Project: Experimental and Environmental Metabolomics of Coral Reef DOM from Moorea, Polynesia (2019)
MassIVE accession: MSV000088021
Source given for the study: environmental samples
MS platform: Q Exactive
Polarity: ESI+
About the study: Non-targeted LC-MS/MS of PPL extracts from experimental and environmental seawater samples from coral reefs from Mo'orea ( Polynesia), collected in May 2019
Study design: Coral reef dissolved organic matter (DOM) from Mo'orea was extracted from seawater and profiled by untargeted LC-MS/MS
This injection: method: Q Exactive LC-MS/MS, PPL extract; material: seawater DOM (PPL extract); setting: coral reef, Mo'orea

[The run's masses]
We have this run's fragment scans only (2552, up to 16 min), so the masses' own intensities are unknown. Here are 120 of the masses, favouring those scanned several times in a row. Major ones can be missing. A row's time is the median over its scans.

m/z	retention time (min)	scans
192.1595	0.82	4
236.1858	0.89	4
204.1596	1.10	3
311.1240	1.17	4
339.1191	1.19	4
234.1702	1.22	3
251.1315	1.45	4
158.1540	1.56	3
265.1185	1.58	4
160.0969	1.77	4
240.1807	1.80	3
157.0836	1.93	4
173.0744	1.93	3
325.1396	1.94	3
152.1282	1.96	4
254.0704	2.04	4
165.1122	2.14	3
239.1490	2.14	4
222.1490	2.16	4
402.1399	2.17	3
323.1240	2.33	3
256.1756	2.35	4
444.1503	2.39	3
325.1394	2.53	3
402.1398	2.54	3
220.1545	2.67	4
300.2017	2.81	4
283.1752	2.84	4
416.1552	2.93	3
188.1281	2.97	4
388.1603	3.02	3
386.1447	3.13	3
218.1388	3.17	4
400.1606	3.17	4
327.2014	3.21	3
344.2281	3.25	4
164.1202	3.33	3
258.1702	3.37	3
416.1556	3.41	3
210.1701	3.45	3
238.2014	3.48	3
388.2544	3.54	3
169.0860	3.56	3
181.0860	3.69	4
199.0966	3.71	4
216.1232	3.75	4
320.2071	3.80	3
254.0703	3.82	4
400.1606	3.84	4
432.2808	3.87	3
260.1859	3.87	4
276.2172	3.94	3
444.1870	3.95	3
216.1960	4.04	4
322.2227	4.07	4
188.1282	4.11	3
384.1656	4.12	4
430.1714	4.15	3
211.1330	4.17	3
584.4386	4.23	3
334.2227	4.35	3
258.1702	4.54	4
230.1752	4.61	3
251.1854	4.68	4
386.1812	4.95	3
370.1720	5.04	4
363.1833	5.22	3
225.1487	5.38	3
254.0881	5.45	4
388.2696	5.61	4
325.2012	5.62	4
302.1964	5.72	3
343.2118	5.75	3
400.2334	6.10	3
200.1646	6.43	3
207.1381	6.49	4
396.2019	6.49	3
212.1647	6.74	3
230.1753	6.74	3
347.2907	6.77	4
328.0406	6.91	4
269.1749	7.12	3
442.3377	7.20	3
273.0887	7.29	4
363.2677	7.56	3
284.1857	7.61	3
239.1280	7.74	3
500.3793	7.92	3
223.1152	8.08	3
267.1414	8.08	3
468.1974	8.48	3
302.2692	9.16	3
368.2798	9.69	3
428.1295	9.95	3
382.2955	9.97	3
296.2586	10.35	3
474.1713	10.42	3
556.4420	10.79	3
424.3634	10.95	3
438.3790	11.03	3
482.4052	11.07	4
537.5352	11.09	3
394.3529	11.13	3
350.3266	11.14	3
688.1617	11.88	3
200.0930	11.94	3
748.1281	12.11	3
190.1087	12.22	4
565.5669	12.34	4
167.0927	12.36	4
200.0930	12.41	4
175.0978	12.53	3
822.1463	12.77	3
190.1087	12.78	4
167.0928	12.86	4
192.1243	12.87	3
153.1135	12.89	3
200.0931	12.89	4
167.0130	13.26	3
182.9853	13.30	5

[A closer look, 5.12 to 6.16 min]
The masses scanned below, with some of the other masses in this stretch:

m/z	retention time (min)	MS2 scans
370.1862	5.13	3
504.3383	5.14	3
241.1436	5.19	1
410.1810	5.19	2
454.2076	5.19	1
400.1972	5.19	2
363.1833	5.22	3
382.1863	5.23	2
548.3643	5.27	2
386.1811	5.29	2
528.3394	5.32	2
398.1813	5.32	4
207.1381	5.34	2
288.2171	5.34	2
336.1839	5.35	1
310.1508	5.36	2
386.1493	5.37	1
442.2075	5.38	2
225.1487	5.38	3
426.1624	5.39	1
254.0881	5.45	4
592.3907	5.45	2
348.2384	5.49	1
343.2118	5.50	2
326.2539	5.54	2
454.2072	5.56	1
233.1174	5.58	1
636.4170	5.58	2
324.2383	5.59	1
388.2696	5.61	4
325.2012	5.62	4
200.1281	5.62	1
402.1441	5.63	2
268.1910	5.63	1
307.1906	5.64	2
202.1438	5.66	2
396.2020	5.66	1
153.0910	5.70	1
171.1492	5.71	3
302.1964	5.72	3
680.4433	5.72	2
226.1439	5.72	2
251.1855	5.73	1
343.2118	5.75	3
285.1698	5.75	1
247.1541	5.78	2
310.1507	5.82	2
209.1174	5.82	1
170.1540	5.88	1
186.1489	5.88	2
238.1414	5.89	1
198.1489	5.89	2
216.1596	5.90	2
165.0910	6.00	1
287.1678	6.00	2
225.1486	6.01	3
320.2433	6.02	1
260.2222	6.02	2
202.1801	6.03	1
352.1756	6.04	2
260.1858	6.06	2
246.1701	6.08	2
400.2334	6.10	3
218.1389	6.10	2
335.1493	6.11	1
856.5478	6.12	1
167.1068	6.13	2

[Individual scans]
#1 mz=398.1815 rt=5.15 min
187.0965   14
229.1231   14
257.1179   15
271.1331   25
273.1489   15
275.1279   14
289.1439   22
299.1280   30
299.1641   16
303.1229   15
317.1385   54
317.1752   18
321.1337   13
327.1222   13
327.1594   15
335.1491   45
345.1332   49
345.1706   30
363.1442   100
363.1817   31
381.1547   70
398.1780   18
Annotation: Ion C19H28NO8+, likely [M+NH4]+ of C19H24O8; structure open.
Assigned peaks:
187.0965: C9H15O4+
229.1231: C15H17O2+ (C4H11NO6 lost)
257.1179: C16H17O3+
271.1331: C17H19O3+
273.1489: C17H21O3+ (C2H7NO5 lost)
275.1279: C16H19O4+ (C3H9NO4 lost)
289.1439: C17H21O4+ (C2H7NO4 lost)
299.1280: C18H19O4+
303.1229: C17H19O5+
317.1385: C18H21O5+
321.1337: C17H21O6+ (C2H7NO2 lost)
327.1222: C19H19O5+
335.1491: C18H23O6+ (CH5NO2 lost)
345.1332: C19H21O6+ (2 H2O + NH3 lost)
363.1442: C19H23O7+ (H2O + NH3 lost)
381.1547: C19H25O8+ (NH3 lost)
398.1780: C19H28NO8+ precursor

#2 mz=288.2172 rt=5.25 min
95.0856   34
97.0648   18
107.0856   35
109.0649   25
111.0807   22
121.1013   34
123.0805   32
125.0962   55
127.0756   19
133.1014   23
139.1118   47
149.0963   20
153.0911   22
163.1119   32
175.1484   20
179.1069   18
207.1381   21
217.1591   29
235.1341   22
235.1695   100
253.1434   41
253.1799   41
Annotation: Ion C15H30NO4+, likely [M+NH4]+ of C15H26O4; structure open.
Assigned peaks:
95.0856: C7H11+ (C8H19NO4 lost)
97.0648: C6H9O+ (C9H21NO3 lost)
107.0856: C8H11+
109.0649: C7H9O+
111.0807: C7H11O+ (C8H19NO3 lost)
121.1013: C9H13+
123.0805: C8H11O+
125.0962: C8H13O+ (C7H17NO3 lost)
127.0756: C7H11O2+ (C8H19NO2 lost)
133.1014: C10H13+
139.1118: C9H15O+ (C6H15NO3 lost)
149.0963: C10H13O+
153.0911: C9H13O2+
175.1484: C13H19+
207.1381: C13H19O2+
217.1591: C15H21O+
235.1695: C15H23O2+ (2 H2O + NH3 lost)
253.1799: C15H25O3+ (H2O + NH3 lost)

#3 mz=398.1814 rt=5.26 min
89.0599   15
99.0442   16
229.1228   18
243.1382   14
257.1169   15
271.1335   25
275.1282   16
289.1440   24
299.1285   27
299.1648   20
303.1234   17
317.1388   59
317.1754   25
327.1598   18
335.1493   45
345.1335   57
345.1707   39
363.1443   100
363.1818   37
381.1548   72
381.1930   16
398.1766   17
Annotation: Ion C19H28NO8+, likely [M+NH4]+ of C19H24O8; structure open.
Assigned peaks:
89.0599: C4H9O2+
99.0442: C5H7O2+
229.1228: C15H17O2+ (C4H11NO6 lost)
243.1382: C16H19O2+ (C3H9NO6 lost)
257.1169: C16H17O3+
271.1335: C17H19O3+
275.1282: C16H19O4+ (C3H9NO4 lost)
289.1440: C17H21O4+ (C2H7NO4 lost)
299.1285: C18H19O4+
303.1234: C17H19O5+
317.1388: C18H21O5+
335.1493: C18H23O6+ (CH5NO2 lost)
345.1335: C19H21O6+ (2 H2O + NH3 lost)
363.1443: C19H23O7+ (H2O + NH3 lost)
381.1548: C19H25O8+ (NH3 lost)
398.1766: C19H28NO8+ precursor

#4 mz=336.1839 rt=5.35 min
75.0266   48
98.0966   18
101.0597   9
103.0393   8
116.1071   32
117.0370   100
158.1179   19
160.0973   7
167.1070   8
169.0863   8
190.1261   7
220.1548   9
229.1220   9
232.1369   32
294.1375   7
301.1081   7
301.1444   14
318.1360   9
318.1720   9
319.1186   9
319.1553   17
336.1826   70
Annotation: Best ion formula, uncertain: C15H30NO5S+.
Assigned peaks:
75.0266: C3H7S+
98.0966: C6H12N+
101.0597: C5H9O2+
103.0393: C4H7O3+
116.1071: C6H14NO+
117.0370: C5H9OS+
158.1179: C8H16NO2+ (C7H14O3S lost)
160.0973: C7H14NO3+ (C8H16O2S lost)
167.1070: C10H15O2+
169.0863: C9H13O3+
190.1261: C9H20NOS+ (C6H10O4 lost)
220.1548: C10H22NO4+ (C5H8OS lost)
232.1369: C11H22NO2S+ (C4H8O3 lost)
294.1375: C12H24NO5S+ (C3H6 lost)
336.1826: C15H30NO5S+ precursor

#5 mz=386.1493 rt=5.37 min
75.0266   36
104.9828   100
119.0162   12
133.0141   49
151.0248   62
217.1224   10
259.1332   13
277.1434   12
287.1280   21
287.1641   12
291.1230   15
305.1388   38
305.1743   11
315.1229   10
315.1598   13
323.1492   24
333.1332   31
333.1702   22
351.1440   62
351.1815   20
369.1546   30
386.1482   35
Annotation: No formula scored well. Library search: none.

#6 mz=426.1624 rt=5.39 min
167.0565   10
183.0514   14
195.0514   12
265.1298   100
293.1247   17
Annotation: Low-mass fragments fit 167.0565 C6H7N4O2+. Candidate ion formulas, none certain: C17H24N5O8+, score 0.35. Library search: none.

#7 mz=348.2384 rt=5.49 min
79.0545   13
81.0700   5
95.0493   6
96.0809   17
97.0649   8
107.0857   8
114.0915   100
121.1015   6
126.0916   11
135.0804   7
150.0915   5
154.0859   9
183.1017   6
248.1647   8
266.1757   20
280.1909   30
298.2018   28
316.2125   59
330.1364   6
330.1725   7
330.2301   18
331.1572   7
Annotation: Ion C17H34NO6+, likely [M+H]+ of C17H33NO6; structure open. Class: Fatty Acyls.
Assigned peaks:
79.0545: C6H7+
81.0700: C6H9+
95.0493: C6H7O+
96.0809: C6H10N+
97.0649: C6H9O+
107.0857: C8H11+
114.0915: C6H12NO+
121.1015: C9H13+
126.0916: C7H12NO+
135.0804: C9H11O+
150.0915: C9H12NO+
154.0859: C8H12NO2+
183.1017: C10H15O3+
248.1647: C15H22NO2+
266.1757: C15H24NO3+
280.1909: C16H26NO3+
298.2018: C16H28NO4+
316.2125: C16H30NO5+ (CH4O lost)

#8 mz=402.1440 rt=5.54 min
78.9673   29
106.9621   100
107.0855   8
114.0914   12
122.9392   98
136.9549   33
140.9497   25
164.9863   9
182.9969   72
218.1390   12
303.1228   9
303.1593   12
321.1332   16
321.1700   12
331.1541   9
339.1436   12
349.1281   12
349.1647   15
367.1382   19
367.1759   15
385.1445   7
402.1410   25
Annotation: Low-mass fragments fit 114.0914 C6H12NO+, 107.0855 C8H11+. No formula scored well. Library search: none.

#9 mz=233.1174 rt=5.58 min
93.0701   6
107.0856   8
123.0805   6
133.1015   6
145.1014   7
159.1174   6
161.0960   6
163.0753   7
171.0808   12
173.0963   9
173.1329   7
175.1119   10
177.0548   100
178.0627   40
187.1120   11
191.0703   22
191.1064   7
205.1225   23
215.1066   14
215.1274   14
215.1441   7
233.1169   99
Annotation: Composition C14H17O3+; not identified further.
Assigned peaks:
93.0701: C7H9+ (C7H8O3 lost)
107.0856: C8H11+ (C6H6O3 lost)
123.0805: C8H11O+ (C6H6O2 lost)
133.1015: C10H13+ (C4H4O3 lost)
145.1014: C11H13+ (C3H4O3 lost)
159.1174: C12H15+ (C2H2O3 lost)
161.0960: C11H13O+ (C3H4O2 lost)
163.0753: C10H11O2+ (C4H6O lost)
171.0808: C12H11O+ (C2H6O2 lost)
173.0963: C12H13O+ (C2H4O2 lost)
175.1119: C12H15O+ (C2H2O2 lost)
177.0548: C10H9O3+ (C4H8 lost)
178.0627: C10H10O3+•
187.1120: C13H15O+ (CH2O2 lost)
191.0703: C11H11O3+ (C3H6 lost)
191.1064: C12H15O2+ (C2H2O lost)
205.1225: C13H17O2+ (CO lost)
215.1066: C14H15O2+ (H2O lost)
233.1169: C14H17O3+ precursor

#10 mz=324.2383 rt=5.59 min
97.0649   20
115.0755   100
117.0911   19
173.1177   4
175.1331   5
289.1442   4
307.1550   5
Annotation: Ion C15H34NO6+, likely [M+NH4]+ of C15H30O6; structure open.
Assigned peaks:
97.0649: C6H9O+
115.0755: C6H11O2+
117.0911: C6H13O2+
173.1177: C9H17O3+
175.1331: C9H19O3+ (C6H15NO3 lost)

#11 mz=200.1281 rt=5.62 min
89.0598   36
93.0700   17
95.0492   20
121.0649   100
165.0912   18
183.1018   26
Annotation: Composition C10H18NO3+; not identified further.
Assigned peaks:
89.0598: C4H9O2+ (C6H9NO lost)
93.0700: C7H9+ (C3H9NO3 lost)
95.0492: C6H7O+ (C4H11NO2 lost)
121.0649: C8H9O+
165.0912: C10H13O2+ (H2O + NH3 lost)
183.1018: C10H15O3+ (NH3 lost)

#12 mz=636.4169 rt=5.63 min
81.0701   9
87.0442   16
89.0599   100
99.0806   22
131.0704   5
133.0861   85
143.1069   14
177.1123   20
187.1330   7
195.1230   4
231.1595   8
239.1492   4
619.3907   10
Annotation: Ion C28H62NO14+, likely [M+NH4]+ of C28H58O14; structure open.
Assigned peaks:
81.0701: C6H9+
87.0442: C4H7O2+
89.0599: C4H9O2+
99.0806: C6H11O+
131.0704: C6H11O3+
133.0861: C6H13O3+
143.1069: C8H15O2+
177.1123: C8H17O4+
187.1330: C10H19O3+
195.1230: C8H19O5+
231.1595: C12H23O4+
239.1492: C10H23O6+
619.3907: C28H59O14+ (NH3 lost)

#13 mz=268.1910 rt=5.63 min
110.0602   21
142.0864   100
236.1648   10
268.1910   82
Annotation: Composition C15H26NO3+; not identified further.
Assigned peaks:
110.0602: C6H8NO+ (C9H18O2 lost)
142.0864: C7H12NO2+ (C8H14O lost)
236.1648: C14H22NO2+ (CH4O lost)
268.1910: C15H26NO3+ precursor

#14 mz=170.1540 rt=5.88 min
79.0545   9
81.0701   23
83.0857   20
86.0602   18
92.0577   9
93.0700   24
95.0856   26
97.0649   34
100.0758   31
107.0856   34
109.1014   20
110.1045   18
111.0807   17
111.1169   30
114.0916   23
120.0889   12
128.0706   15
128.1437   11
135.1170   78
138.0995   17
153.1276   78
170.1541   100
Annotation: Composition C10H20NO+; not identified further.
Assigned peaks:
79.0545: C6H7+
81.0701: C6H9+ (C4H11NO lost)
83.0857: C6H11+ (C4H9NO lost)
86.0602: C4H8NO+ (C6H12 lost)
93.0700: C7H9+
95.0856: C7H11+ (C3H9NO lost)
97.0649: C6H9O+ (C4H11N lost)
100.0758: C5H10NO+ (C5H10 lost)
107.0856: C8H11+
109.1014: C8H13+ (C2H7NO lost)
111.0807: C7H11O+ (C3H9N lost)
111.1169: C8H15+ (C2H5NO lost)
114.0916: C6H12NO+ (C4H8 lost)
128.1437: C8H18N+ (C2H2O lost)
135.1170: C10H15+ (H2O + NH3 lost)
153.1276: C10H17O+ (NH3 lost)
170.1541: C10H20NO+ precursor

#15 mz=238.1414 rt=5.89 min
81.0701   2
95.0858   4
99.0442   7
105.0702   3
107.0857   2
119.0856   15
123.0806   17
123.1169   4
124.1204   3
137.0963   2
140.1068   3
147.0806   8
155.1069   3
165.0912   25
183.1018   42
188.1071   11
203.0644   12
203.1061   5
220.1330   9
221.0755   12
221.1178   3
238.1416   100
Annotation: Composition C11H21NNaO3+; not identified further. This ion alone may not settle the call.
Assigned peaks:
81.0701: C6H9+ (C5H12NNaO3 lost)
95.0858: C7H11+ (C4H10NNaO3 lost)
99.0442: C5H7O2+ (C6H14NNaO lost)
105.0702: C8H9+
107.0857: C8H11+
119.0856: C9H11+
123.0806: C8H11O+
123.1169: C9H15+ (C2H6NNaO3 lost)
137.0963: C9H13O+
140.1068: C8H14NO+ (C3H7NaO2 lost)
147.0806: C10H11O+
155.1069: C9H15O2+ (C2H6NNaO lost)
165.0912: C10H13O2+
183.1018: C10H15O3+
238.1416: C11H21NNaO3+ precursor

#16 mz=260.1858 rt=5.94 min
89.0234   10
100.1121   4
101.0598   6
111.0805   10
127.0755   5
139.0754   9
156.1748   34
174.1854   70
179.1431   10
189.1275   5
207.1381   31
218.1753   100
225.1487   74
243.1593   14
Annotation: Composition C13H26NO4+; not identified further.
Assigned peaks:
89.0234: C3H5O3+ (C10H21NO lost)
100.1121: C6H14N+ (C7H12O4 lost)
101.0598: C5H9O2+ (C8H17NO2 lost)
111.0805: C7H11O+ (C6H15NO3 lost)
127.0755: C7H11O2+ (C6H15NO2 lost)
139.0754: C8H11O2+
156.1748: C10H22N+ (C3H4O4 lost)
174.1854: C10H24NO+ (C3H2O3 lost)
179.1431: C12H19O+
189.1275: C13H17O+
207.1381: C13H19O2+ (2 H2O + NH3 lost)
218.1753: C11H24NO3+ (C2H2O lost)
225.1487: C13H21O3+ (H2O + NH3 lost)
243.1593: C13H23O4+ (NH3 lost)

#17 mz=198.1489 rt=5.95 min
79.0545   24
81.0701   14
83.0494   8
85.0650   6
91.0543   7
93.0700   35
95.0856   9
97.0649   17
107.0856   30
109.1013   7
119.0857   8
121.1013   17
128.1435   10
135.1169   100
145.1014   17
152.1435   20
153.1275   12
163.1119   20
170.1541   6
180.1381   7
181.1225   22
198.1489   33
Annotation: Composition C11H20NO2+; not identified further.
Assigned peaks:
79.0545: C6H7+ (C5H13NO2 lost)
81.0701: C6H9+ (C5H11NO2 lost)
83.0494: C5H7O+ (C6H13NO lost)
85.0650: C5H9O+ (C6H11NO lost)
91.0543: C7H7+
93.0700: C7H9+ (C4H11NO2 lost)
95.0856: C7H11+ (C4H9NO2 lost)
97.0649: C6H9O+ (C5H11NO lost)
107.0856: C8H11+ (C3H9NO2 lost)
109.1013: C8H13+ (C3H7NO2 lost)
119.0857: C9H11+
121.1013: C9H13+ (C2H7NO2 lost)
128.1435: C8H18N+ (C3H2O2 lost)
135.1169: C10H15+ (CH5NO2 lost)
145.1014: C11H13+ (2 H2O + NH3 lost)
152.1435: C10H18N+ (CH2O2 lost)
153.1275: C10H17O+ (CH3NO lost)
163.1119: C11H15O+ (H2O + NH3 lost)
170.1541: C10H20NO+ (CO lost)
180.1381: C11H18NO+ (H2O lost)
181.1225: C11H17O2+ (NH3 lost)
198.1489: C11H20NO2+ precursor

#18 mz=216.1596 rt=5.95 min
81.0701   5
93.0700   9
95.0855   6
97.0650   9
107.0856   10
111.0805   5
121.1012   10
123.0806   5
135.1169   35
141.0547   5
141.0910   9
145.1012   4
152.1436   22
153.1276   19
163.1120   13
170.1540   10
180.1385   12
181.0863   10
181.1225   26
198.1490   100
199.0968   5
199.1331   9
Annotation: Ion C11H22NO3+, likely [M+H]+ of C11H21NO3; structure open.
Ranked candidates for C11H21NO3 [M+H]+:
11-amino-11-oxoundecanoic acid, NC(=O)CCCCCCCCCC(=O)O (in silico) 19%
11-amino-2-oxoundecanoic acid, NCCCCCCCCCC(=O)C(=O)O 3%
other 78%
Assigned peaks:
81.0701: C6H9+ (C5H13NO3 lost)
93.0700: C7H9+
95.0855: C7H11+ (C4H11NO3 lost)
97.0650: C6H9O+ (C5H13NO2 lost)
107.0856: C8H11+
111.0805: C7H11O+ (C4H11NO2 lost)
121.1012: C9H13+
123.0806: C8H11O+
135.1169: C10H15+
141.0910: C8H13O2+ (C3H9NO lost)
145.1012: C11H13+
152.1436: C10H18N+ (CH2O2 + H2O lost)
153.1276: C10H17O+ (CH5NO2 lost)
163.1120: C11H15O+ (2 H2O + NH3 lost)
170.1540: C10H20NO+ (CH2O2 lost)
180.1385: C11H18NO+ (2 H2O lost)
181.1225: C11H17O2+ (H2O + NH3 lost)
198.1490: C11H20NO2+ (H2O lost)
199.1331: C11H19O3+ (NH3 lost)

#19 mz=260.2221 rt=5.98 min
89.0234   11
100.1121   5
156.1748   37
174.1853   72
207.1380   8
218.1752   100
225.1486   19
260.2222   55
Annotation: Ion C14H30NO3+, likely [M+H]+ of C14H29NO3; structure open.
Assigned peaks:
89.0234: C3H5O3+ (C11H25N lost)
100.1121: C6H14N+ (C8H16O3 lost)
156.1748: C10H22N+ (C4H8O3 lost)
174.1853: C10H24NO+ (C4H6O2 lost)
218.1752: C11H24NO3+ (C3H6 lost)
260.2222: C14H30NO3+ precursor

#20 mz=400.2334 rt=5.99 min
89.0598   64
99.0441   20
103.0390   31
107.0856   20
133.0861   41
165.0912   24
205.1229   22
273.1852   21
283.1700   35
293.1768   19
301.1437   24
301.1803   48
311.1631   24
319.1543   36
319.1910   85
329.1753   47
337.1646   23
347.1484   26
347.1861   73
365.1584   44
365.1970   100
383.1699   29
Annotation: Ion C20H34NO7+, likely [M+NH4]+ of C20H30O7; structure open.
Assigned peaks:
89.0598: C4H9O2+
99.0441: C5H7O2+
103.0390: C4H7O3+
107.0856: C8H11+
133.0861: C6H13O3+
165.0912: C10H13O2+
205.1229: C13H17O2+ (C7H17NO5 lost)
273.1852: C18H25O2+
283.1700: C19H23O2+
301.1437: C18H21O4+
301.1803: C19H25O3+
319.1543: C18H23O5+
319.1910: C19H27O4+
329.1753: C20H25O4+
337.1646: C18H25O6+
347.1861: C20H27O5+ (2 H2O + NH3 lost)
365.1970: C20H29O6+ (H2O + NH3 lost)

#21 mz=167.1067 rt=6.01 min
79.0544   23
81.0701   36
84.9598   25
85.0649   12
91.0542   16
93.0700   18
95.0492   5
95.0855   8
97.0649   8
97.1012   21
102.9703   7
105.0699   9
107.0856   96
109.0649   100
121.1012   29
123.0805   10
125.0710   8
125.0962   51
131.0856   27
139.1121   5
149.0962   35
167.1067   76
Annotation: Composition C10H15O2+; not identified further.
Assigned peaks:
79.0544: C6H7+ (C4H8O2 lost)
81.0701: C6H9+ (C4H6O2 lost)
85.0649: C5H9O+ (C5H6O lost)
91.0542: C7H7+ (C3H8O2 lost)
93.0700: C7H9+ (C3H6O2 lost)
95.0492: C6H7O+ (C4H8O lost)
95.0855: C7H11+ (C3H4O2 lost)
97.0649: C6H9O+ (C4H6O lost)
97.1012: C7H13+ (C3H2O2 lost)
105.0699: C8H9+ (C2H6O2 lost)
107.0856: C8H11+ (C2H4O2 lost)
109.0649: C7H9O+ (C3H6O lost)
121.1012: C9H13+ (CH2O2 lost)
123.0805: C8H11O+ (C2H4O lost)
125.0962: C8H13O+ (C2H2O lost)
131.0856: C10H11+ (2 H2O lost)
139.1121: C9H15O+ (CO lost)
149.0962: C10H13O+ (H2O lost)
167.1067: C10H15O2+ precursor

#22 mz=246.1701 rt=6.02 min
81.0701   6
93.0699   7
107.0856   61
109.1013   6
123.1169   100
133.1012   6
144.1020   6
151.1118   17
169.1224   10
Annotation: Composition C12H24NO4+; not identified further. Class: Prenol lipids.
Assigned peaks:
81.0701: C6H9+ (C6H15NO4 lost)
93.0699: C7H9+
107.0856: C8H11+
109.1013: C8H13+ (C4H11NO4 lost)
123.1169: C9H15+ (C3H9NO4 lost)
133.1012: C10H13+
151.1118: C10H15O+
169.1224: C10H17O2+ (C2H7NO2 lost)

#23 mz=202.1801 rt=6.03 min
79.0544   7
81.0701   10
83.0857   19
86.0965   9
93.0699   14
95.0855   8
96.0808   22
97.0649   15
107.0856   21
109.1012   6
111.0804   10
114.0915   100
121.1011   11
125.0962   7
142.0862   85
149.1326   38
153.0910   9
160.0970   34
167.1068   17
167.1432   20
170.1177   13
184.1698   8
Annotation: Composition C11H24NO2+; not identified further. This scan alone may not settle the call.
Ranked candidates for C11H23NO2 [M+H]+:
3-hydroxyundecanamide, CCCCCCCCC(O)CC(N)=O 9%
11-hydroxyundecanamide, NC(=O)CCCCCCCCCCO 6%
other 85%
Assigned peaks:
79.0544: C6H7+
81.0701: C6H9+
83.0857: C6H11+ (C5H13NO2 lost)
86.0965: C5H12N+ (C6H12O2 lost)
93.0699: C7H9+
95.0855: C7H11+
96.0808: C6H10N+
97.0649: C6H9O+
107.0856: C8H11+
109.1012: C8H13+
111.0804: C7H11O+
114.0915: C6H12NO+ (C5H12O lost)
121.1011: C9H13+
125.0962: C8H13O+
149.1326: C11H17+ (2 H2O + NH3 lost)
167.1432: C11H19O+ (H2O + NH3 lost)
184.1698: C11H22NO+ (H2O lost)

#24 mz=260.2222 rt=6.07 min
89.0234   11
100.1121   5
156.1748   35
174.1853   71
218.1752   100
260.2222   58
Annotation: Ion C14H30NO3+, likely [M+H]+ of C14H29NO3; structure open.
Assigned peaks:
89.0234: C3H5O3+ (C11H25N lost)
100.1121: C6H14N+ (C8H16O3 lost)
156.1748: C10H22N+ (C4H8O3 lost)
174.1853: C10H24NO+ (C4H6O2 lost)
218.1752: C11H24NO3+ (C3H6 lost)
260.2222: C14H30NO3+ precursor

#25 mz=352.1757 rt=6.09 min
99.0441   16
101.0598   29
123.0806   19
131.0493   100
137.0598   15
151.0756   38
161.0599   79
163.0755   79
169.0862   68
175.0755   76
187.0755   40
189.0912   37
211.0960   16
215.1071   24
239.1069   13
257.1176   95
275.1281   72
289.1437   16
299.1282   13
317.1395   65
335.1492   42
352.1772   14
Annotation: Composition C18H26NO6+; not identified further.
Assigned peaks:
99.0441: C5H7O2+
101.0598: C5H9O2+
123.0806: C8H11O+
131.0493: C9H7O+
137.0598: C8H9O2+
151.0756: C9H11O2+
161.0599: C10H9O2+ (C8H17NO4 lost)
163.0755: C10H11O2+ (C8H15NO4 lost)
169.0862: C9H13O3+ (C9H13NO3 lost)
175.0755: C11H11O2+ (C7H15NO4 lost)
187.0755: C12H11O2+ (C6H15NO4 lost)
189.0912: C12H13O2+ (C6H13NO4 lost)
211.0960: C11H15O4+ (C7H11NO2 lost)
215.1071: C14H15O2+ (C4H11NO4 lost)
239.1069: C16H15O2+
257.1176: C16H17O3+
275.1281: C16H19O4+ (C2H7NO2 lost)
289.1437: C17H21O4+ (CH5NO2 lost)
299.1282: C18H19O4+ (2 H2O + NH3 lost)
317.1395: C18H21O5+ (H2O + NH3 lost)
335.1492: C18H23O6+ (NH3 lost)
352.1772: C18H26NO6+ precursor

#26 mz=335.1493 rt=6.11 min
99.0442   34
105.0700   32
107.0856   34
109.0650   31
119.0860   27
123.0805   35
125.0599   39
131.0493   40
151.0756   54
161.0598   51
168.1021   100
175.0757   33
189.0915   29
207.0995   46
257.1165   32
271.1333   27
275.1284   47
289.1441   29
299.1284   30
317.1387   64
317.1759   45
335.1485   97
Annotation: Composition C18H23O6+; not identified further.
Assigned peaks:
99.0442: C5H7O2+
105.0700: C8H9+
107.0856: C8H11+
109.0650: C7H9O+
119.0860: C9H11+
123.0805: C8H11O+
125.0599: C7H9O2+
131.0493: C9H7O+
151.0756: C9H11O2+ (C9H12O4 lost)
161.0598: C10H9O2+ (C8H14O4 lost)
175.0757: C11H11O2+ (C7H12O4 lost)
189.0915: C12H13O2+ (C6H10O4 lost)
257.1165: C16H17O3+ (C2H6O3 lost)
271.1333: C17H19O3+ (CH2O2 + H2O lost)
275.1284: C16H19O4+ (C2H4O2 lost)
289.1441: C17H21O4+ (CH2O2 lost)
299.1284: C18H19O4+ (2 H2O lost)
317.1387: C18H21O5+ (H2O lost)
335.1485: C18H23O6+ precursor

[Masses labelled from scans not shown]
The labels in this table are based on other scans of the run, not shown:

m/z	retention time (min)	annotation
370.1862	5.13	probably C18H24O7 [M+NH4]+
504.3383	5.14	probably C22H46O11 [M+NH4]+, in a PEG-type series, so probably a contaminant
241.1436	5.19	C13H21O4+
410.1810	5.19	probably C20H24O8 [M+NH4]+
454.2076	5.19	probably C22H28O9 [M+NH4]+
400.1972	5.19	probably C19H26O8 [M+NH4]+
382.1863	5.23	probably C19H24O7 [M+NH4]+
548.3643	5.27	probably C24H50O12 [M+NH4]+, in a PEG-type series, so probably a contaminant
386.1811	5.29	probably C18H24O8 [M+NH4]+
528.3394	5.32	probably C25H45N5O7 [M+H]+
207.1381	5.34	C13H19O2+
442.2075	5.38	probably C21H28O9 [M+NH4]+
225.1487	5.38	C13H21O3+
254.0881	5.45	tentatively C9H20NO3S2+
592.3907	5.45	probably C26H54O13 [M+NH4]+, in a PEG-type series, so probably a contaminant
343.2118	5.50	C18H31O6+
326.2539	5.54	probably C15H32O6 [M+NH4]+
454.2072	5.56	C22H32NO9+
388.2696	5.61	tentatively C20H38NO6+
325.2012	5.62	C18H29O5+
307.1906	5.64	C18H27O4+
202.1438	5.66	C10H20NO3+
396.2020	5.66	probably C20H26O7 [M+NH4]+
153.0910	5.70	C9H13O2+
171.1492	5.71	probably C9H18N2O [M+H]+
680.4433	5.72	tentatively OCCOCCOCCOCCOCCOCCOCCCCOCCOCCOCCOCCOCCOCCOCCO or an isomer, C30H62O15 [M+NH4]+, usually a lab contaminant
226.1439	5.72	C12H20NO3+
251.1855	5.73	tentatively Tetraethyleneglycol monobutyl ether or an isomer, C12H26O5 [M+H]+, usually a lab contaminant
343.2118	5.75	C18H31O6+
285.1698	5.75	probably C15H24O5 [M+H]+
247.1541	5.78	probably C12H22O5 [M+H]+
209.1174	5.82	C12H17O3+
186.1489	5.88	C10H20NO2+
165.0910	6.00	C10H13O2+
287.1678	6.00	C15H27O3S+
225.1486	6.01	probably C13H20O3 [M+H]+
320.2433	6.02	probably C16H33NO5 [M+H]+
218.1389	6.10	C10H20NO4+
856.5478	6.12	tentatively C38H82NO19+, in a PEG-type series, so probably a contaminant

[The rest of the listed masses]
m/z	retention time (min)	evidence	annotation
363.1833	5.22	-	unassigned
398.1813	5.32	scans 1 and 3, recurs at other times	probably C19H24O8 [M+NH4]+ (perhaps background, or a peak's tail)
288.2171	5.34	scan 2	probably C15H26O4 [M+NH4]+
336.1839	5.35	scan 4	tentatively C15H30NO5S+
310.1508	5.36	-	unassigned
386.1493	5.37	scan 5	unassigned
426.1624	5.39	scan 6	unassigned
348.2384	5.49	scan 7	probably C17H33NO6 [M+H]+
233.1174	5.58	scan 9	C14H17O3+
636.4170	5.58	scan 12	probably C28H58O14 [M+NH4]+, in a PEG-type series, so probably a contaminant
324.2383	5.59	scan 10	probably C15H30O6 [M+NH4]+
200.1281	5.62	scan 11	C10H18NO3+
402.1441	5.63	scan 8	unassigned
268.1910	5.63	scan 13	C15H26NO3+
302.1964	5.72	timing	probably [M+NH4]+ of the molecule that gives 285.1698 (C15H24O5)
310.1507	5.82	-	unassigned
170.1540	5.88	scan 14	C10H20NO+
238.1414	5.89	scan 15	probably C11H21NNaO3+
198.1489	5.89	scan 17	C11H20NO2+
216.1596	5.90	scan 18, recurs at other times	probably C11H21NO3 [M+H]+ (perhaps background, or a peak's tail)
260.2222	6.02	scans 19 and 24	probably C14H29NO3 [M+H]+
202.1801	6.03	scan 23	probably C11H24NO2+
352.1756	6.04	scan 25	C18H26NO6+
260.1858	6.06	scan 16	C13H26NO4+
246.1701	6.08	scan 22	C12H24NO4+
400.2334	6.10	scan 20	probably C20H30O7 [M+NH4]+
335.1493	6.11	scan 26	C18H23O6+
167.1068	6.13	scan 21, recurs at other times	C10H15O2+ (perhaps background, or a peak's tail)

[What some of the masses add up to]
- At 5.75 min, 2 masses probably come from one molecule, C15H24O5: 285.1698 [M+H]+ and 302.1964 [M+NH4]+.